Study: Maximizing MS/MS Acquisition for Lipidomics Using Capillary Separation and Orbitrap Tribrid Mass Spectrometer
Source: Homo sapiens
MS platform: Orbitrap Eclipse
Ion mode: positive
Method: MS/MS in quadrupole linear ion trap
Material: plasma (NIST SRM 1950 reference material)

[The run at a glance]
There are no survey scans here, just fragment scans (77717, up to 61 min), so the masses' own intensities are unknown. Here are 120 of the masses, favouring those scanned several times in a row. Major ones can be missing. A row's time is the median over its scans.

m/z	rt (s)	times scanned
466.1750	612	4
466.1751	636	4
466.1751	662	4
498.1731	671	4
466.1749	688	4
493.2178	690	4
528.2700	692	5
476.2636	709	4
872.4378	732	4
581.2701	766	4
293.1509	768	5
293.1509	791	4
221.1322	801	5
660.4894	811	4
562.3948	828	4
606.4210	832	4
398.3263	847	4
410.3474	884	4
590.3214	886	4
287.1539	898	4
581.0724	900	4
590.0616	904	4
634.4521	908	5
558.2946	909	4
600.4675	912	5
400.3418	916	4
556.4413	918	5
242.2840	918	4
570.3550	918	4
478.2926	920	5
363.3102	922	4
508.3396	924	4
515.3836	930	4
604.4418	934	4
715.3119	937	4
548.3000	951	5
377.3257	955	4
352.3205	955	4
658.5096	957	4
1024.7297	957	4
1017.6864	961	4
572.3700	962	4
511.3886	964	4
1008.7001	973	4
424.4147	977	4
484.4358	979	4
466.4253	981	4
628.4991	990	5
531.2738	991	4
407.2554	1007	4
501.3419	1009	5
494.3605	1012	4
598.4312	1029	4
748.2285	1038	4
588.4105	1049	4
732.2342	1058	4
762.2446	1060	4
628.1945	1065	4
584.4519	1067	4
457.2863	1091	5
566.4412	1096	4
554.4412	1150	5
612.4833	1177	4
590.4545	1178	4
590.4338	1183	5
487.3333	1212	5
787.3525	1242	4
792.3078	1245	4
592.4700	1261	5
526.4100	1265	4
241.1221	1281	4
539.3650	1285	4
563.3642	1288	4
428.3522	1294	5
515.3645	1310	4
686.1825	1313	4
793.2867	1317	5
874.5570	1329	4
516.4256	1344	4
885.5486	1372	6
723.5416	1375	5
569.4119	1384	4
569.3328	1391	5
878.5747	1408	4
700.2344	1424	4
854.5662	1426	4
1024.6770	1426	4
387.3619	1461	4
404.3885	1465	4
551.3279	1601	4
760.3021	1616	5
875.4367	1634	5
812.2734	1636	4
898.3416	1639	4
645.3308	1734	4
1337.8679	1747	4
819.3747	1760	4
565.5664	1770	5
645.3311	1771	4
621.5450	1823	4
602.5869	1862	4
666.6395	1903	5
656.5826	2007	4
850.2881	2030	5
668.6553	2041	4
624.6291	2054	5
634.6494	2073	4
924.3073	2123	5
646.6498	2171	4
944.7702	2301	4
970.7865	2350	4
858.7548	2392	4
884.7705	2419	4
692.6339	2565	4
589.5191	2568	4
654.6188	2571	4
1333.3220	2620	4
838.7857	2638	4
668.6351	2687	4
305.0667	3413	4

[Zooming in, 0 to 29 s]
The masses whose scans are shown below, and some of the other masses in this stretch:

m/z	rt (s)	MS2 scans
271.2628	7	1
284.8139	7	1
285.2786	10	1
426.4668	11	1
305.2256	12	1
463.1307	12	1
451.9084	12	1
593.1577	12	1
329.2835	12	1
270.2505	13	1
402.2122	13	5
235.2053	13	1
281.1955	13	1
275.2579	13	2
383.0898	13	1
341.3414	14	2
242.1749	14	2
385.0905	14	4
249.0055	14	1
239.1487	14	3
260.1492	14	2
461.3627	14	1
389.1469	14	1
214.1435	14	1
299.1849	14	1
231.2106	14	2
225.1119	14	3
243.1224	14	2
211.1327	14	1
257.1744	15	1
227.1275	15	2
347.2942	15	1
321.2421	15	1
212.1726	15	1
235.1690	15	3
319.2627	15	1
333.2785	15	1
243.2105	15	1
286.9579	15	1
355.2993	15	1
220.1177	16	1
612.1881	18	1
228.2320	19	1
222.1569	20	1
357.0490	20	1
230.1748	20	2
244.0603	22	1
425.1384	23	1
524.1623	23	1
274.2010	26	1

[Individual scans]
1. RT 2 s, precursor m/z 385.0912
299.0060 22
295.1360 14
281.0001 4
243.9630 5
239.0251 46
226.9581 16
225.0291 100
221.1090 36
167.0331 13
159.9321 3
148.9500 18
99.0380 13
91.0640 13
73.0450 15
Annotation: Likely siloxane background ion. A better scan would help confirm this.

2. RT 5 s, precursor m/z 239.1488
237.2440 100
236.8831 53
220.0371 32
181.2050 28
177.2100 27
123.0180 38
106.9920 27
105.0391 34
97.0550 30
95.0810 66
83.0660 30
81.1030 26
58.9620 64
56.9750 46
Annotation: Not annotated.

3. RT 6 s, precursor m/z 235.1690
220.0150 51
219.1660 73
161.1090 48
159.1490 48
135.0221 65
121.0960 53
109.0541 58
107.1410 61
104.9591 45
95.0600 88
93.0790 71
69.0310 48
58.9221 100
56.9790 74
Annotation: Tentative composition C15H23O2+. A better scan would help confirm this. Some main peaks are unassigned, so the spectrum may be mixed.

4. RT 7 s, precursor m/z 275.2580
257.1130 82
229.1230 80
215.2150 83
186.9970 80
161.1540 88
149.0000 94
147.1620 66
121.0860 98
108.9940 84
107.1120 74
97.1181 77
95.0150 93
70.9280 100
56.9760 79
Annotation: Unassigned.

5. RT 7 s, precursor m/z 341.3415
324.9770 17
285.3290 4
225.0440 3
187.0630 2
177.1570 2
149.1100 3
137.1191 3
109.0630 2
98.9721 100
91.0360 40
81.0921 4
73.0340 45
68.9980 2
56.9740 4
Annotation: Tentative composition C22H45O2+. Some main peaks are unassigned, so the spectrum may be mixed.

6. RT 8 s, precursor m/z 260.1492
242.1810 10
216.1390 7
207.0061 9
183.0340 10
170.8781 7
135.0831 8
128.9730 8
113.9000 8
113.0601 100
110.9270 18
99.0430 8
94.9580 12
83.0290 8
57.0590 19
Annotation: Composition C12H22NO5+; not identified further.
Peaks: 99.0430: C5H7O2+ | 113.0601: C6H9O2+

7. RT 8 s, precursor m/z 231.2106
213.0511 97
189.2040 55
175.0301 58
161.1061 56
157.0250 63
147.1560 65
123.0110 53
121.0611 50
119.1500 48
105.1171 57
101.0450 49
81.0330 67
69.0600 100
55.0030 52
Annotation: No confident match or formula.

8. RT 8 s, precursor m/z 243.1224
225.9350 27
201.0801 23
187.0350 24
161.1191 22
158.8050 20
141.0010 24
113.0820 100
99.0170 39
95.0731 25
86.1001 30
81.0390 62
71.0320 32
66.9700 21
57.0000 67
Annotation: Tentative composition C12H19O5+. This ion alone may not settle the call. Some main peaks are unassigned, so the spectrum may be mixed.

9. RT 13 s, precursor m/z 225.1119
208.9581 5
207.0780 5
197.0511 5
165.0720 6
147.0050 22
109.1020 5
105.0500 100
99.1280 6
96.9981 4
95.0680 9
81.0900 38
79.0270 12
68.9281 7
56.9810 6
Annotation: Composition C12H17O4+; not identified further. A better scan would help confirm this.

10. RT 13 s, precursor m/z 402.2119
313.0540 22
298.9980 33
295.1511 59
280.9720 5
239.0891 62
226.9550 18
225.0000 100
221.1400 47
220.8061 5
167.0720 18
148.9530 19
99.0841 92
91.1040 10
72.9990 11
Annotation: Likely siloxane background ion. A better scan would help confirm this.

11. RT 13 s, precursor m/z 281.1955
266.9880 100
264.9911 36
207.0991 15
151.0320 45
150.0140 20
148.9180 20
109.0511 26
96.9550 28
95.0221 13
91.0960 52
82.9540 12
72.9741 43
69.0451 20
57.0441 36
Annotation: Unassigned.

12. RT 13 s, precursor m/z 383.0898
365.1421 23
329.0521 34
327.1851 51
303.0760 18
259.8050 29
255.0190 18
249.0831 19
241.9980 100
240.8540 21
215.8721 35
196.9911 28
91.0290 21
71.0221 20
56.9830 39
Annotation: Unknown.

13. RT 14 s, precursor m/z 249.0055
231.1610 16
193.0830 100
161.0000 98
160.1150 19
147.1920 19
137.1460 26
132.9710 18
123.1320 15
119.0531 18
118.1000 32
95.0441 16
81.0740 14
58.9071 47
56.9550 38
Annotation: Unassigned.

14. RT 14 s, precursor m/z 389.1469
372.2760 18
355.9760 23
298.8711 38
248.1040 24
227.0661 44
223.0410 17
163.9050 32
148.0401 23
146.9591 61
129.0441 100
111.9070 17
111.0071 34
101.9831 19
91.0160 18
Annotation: No confident match or formula.

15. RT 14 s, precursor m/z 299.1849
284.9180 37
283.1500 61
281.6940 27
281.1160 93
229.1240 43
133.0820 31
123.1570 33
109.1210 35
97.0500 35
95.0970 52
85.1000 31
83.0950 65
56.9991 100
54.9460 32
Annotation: Tentative composition C16H27O5+. This ion alone may not settle the call.

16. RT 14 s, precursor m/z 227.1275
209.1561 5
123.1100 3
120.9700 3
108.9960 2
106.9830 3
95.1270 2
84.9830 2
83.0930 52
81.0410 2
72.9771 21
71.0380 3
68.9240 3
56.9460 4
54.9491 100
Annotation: Composition C12H19O4+; not identified further. A better scan would help confirm this. Some main peaks are unassigned, so the spectrum may be mixed.

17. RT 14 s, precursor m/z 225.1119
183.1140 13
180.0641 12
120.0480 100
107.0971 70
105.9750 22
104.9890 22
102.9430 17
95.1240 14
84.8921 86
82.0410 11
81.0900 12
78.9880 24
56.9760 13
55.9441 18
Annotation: Composition C12H17O4+; not identified further. A better scan would help confirm this. Some main peaks are unassigned, so the spectrum may be mixed.

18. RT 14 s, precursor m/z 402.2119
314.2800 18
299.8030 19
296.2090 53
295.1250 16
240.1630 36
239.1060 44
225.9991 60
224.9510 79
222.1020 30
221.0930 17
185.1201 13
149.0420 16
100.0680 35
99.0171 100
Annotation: Likely siloxane background ion. A better scan would help confirm this.

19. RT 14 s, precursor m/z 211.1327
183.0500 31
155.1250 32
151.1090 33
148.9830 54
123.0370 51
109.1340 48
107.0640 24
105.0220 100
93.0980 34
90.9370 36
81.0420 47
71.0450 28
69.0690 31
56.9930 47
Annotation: Tentative composition C12H19O3+. Some main peaks are unassigned, so the spectrum may be mixed.

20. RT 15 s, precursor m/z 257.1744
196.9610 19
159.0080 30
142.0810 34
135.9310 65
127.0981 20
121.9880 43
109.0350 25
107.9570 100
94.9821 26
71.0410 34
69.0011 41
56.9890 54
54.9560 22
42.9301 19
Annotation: No confident match or formula.

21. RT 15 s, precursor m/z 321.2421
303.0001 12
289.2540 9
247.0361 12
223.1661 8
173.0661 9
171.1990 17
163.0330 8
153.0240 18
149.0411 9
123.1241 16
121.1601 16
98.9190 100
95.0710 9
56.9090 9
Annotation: Tentative composition C20H33O3+. A better scan would help confirm this. Some main peaks are unassigned, so the spectrum may be mixed.

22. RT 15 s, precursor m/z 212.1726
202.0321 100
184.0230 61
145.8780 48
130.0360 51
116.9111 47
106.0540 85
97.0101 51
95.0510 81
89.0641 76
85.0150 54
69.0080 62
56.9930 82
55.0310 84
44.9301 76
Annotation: No annotation.

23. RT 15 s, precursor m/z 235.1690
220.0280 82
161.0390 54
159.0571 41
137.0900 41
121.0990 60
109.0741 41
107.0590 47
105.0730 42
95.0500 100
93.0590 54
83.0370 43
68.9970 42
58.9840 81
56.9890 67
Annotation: Tentative composition C15H23O2+. Some main peaks are unassigned, so the spectrum may be mixed.

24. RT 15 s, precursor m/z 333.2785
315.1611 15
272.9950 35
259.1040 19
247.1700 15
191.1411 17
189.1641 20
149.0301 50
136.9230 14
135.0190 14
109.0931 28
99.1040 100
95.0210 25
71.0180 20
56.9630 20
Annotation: No confident match or formula.

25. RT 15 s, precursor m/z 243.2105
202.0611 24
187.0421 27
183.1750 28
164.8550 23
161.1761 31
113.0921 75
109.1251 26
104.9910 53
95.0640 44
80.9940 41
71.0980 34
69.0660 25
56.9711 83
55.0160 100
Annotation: Unassigned.

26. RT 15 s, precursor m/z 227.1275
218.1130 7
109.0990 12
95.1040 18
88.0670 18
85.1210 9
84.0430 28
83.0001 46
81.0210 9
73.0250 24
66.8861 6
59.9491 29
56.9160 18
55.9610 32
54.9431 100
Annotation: Composition C12H19O4+; not identified further. A better scan would help confirm this. Some main peaks are unassigned, so the spectrum may be mixed.

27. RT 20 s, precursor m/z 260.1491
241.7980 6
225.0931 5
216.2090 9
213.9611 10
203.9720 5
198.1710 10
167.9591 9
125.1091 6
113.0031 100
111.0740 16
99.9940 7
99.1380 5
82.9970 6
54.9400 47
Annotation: Composition C12H22NO5+; not identified further. A better scan would help confirm this. Some main peaks are unassigned, so the spectrum may be mixed.

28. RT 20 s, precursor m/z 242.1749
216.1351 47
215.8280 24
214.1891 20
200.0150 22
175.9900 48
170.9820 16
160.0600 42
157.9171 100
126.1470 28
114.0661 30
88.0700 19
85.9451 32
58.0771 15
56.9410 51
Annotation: Unassigned.

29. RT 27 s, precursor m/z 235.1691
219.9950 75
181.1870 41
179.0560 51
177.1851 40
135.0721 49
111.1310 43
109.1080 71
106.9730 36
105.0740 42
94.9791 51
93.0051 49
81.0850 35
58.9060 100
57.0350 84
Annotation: Tentative composition C15H23O2+. Some main peaks are unassigned, so the spectrum may be mixed.

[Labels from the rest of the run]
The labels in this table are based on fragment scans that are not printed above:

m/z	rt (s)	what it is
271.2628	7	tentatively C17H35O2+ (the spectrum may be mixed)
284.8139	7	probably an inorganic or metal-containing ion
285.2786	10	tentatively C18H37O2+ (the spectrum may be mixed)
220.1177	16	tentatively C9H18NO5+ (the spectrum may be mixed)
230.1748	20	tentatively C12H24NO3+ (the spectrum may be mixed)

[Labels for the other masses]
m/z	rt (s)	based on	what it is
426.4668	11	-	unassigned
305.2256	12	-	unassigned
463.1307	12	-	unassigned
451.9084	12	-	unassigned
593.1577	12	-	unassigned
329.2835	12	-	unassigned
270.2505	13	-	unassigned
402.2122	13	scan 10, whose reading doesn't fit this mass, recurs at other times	unassigned (perhaps background, or a peak's tail)
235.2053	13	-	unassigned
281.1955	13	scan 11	unassigned
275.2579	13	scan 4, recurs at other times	unassigned (perhaps background, or a peak's tail)
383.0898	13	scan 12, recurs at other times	unassigned (perhaps background, or a peak's tail)
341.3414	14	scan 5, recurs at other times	tentatively C22H45O2+ (the spectrum may be mixed) (perhaps background, or a peak's tail)
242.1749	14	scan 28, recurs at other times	unassigned (perhaps background, or a peak's tail)
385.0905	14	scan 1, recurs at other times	probably a siloxane background ion (perhaps background, or a peak's tail)
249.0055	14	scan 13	unassigned
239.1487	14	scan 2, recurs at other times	unassigned (perhaps background, or a peak's tail)
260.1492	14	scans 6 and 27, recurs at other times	C12H22NO5+ (perhaps background, or a peak's tail)
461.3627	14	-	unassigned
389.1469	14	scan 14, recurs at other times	unassigned (perhaps background, or a peak's tail)
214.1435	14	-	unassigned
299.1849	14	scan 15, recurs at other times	tentatively C16H27O5+ (perhaps background, or a peak's tail)
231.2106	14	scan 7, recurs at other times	unassigned (perhaps background, or a peak's tail)
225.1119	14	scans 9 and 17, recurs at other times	probably C12H17O4+ (perhaps background, or a peak's tail)
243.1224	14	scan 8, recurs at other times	tentatively C12H19O5+ (the spectrum may be mixed) (perhaps background, or a peak's tail)
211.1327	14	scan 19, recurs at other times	tentatively C12H19O3+ (the spectrum may be mixed) (perhaps background, or a peak's tail)
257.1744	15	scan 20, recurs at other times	unassigned (perhaps background, or a peak's tail)
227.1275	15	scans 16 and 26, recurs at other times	probably C12H19O4+ (the spectrum may be mixed) (perhaps background, or a peak's tail)
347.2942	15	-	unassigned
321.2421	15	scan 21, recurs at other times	tentatively C20H33O3+ (the spectrum may be mixed) (perhaps background, or a peak's tail)
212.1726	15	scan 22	unassigned
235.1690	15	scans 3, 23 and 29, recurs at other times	tentatively C15H23O2+ (the spectrum may be mixed) (perhaps background, or a peak's tail)
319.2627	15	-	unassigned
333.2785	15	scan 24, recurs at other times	unassigned (perhaps background, or a peak's tail)
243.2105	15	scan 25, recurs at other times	unassigned (perhaps background, or a peak's tail)
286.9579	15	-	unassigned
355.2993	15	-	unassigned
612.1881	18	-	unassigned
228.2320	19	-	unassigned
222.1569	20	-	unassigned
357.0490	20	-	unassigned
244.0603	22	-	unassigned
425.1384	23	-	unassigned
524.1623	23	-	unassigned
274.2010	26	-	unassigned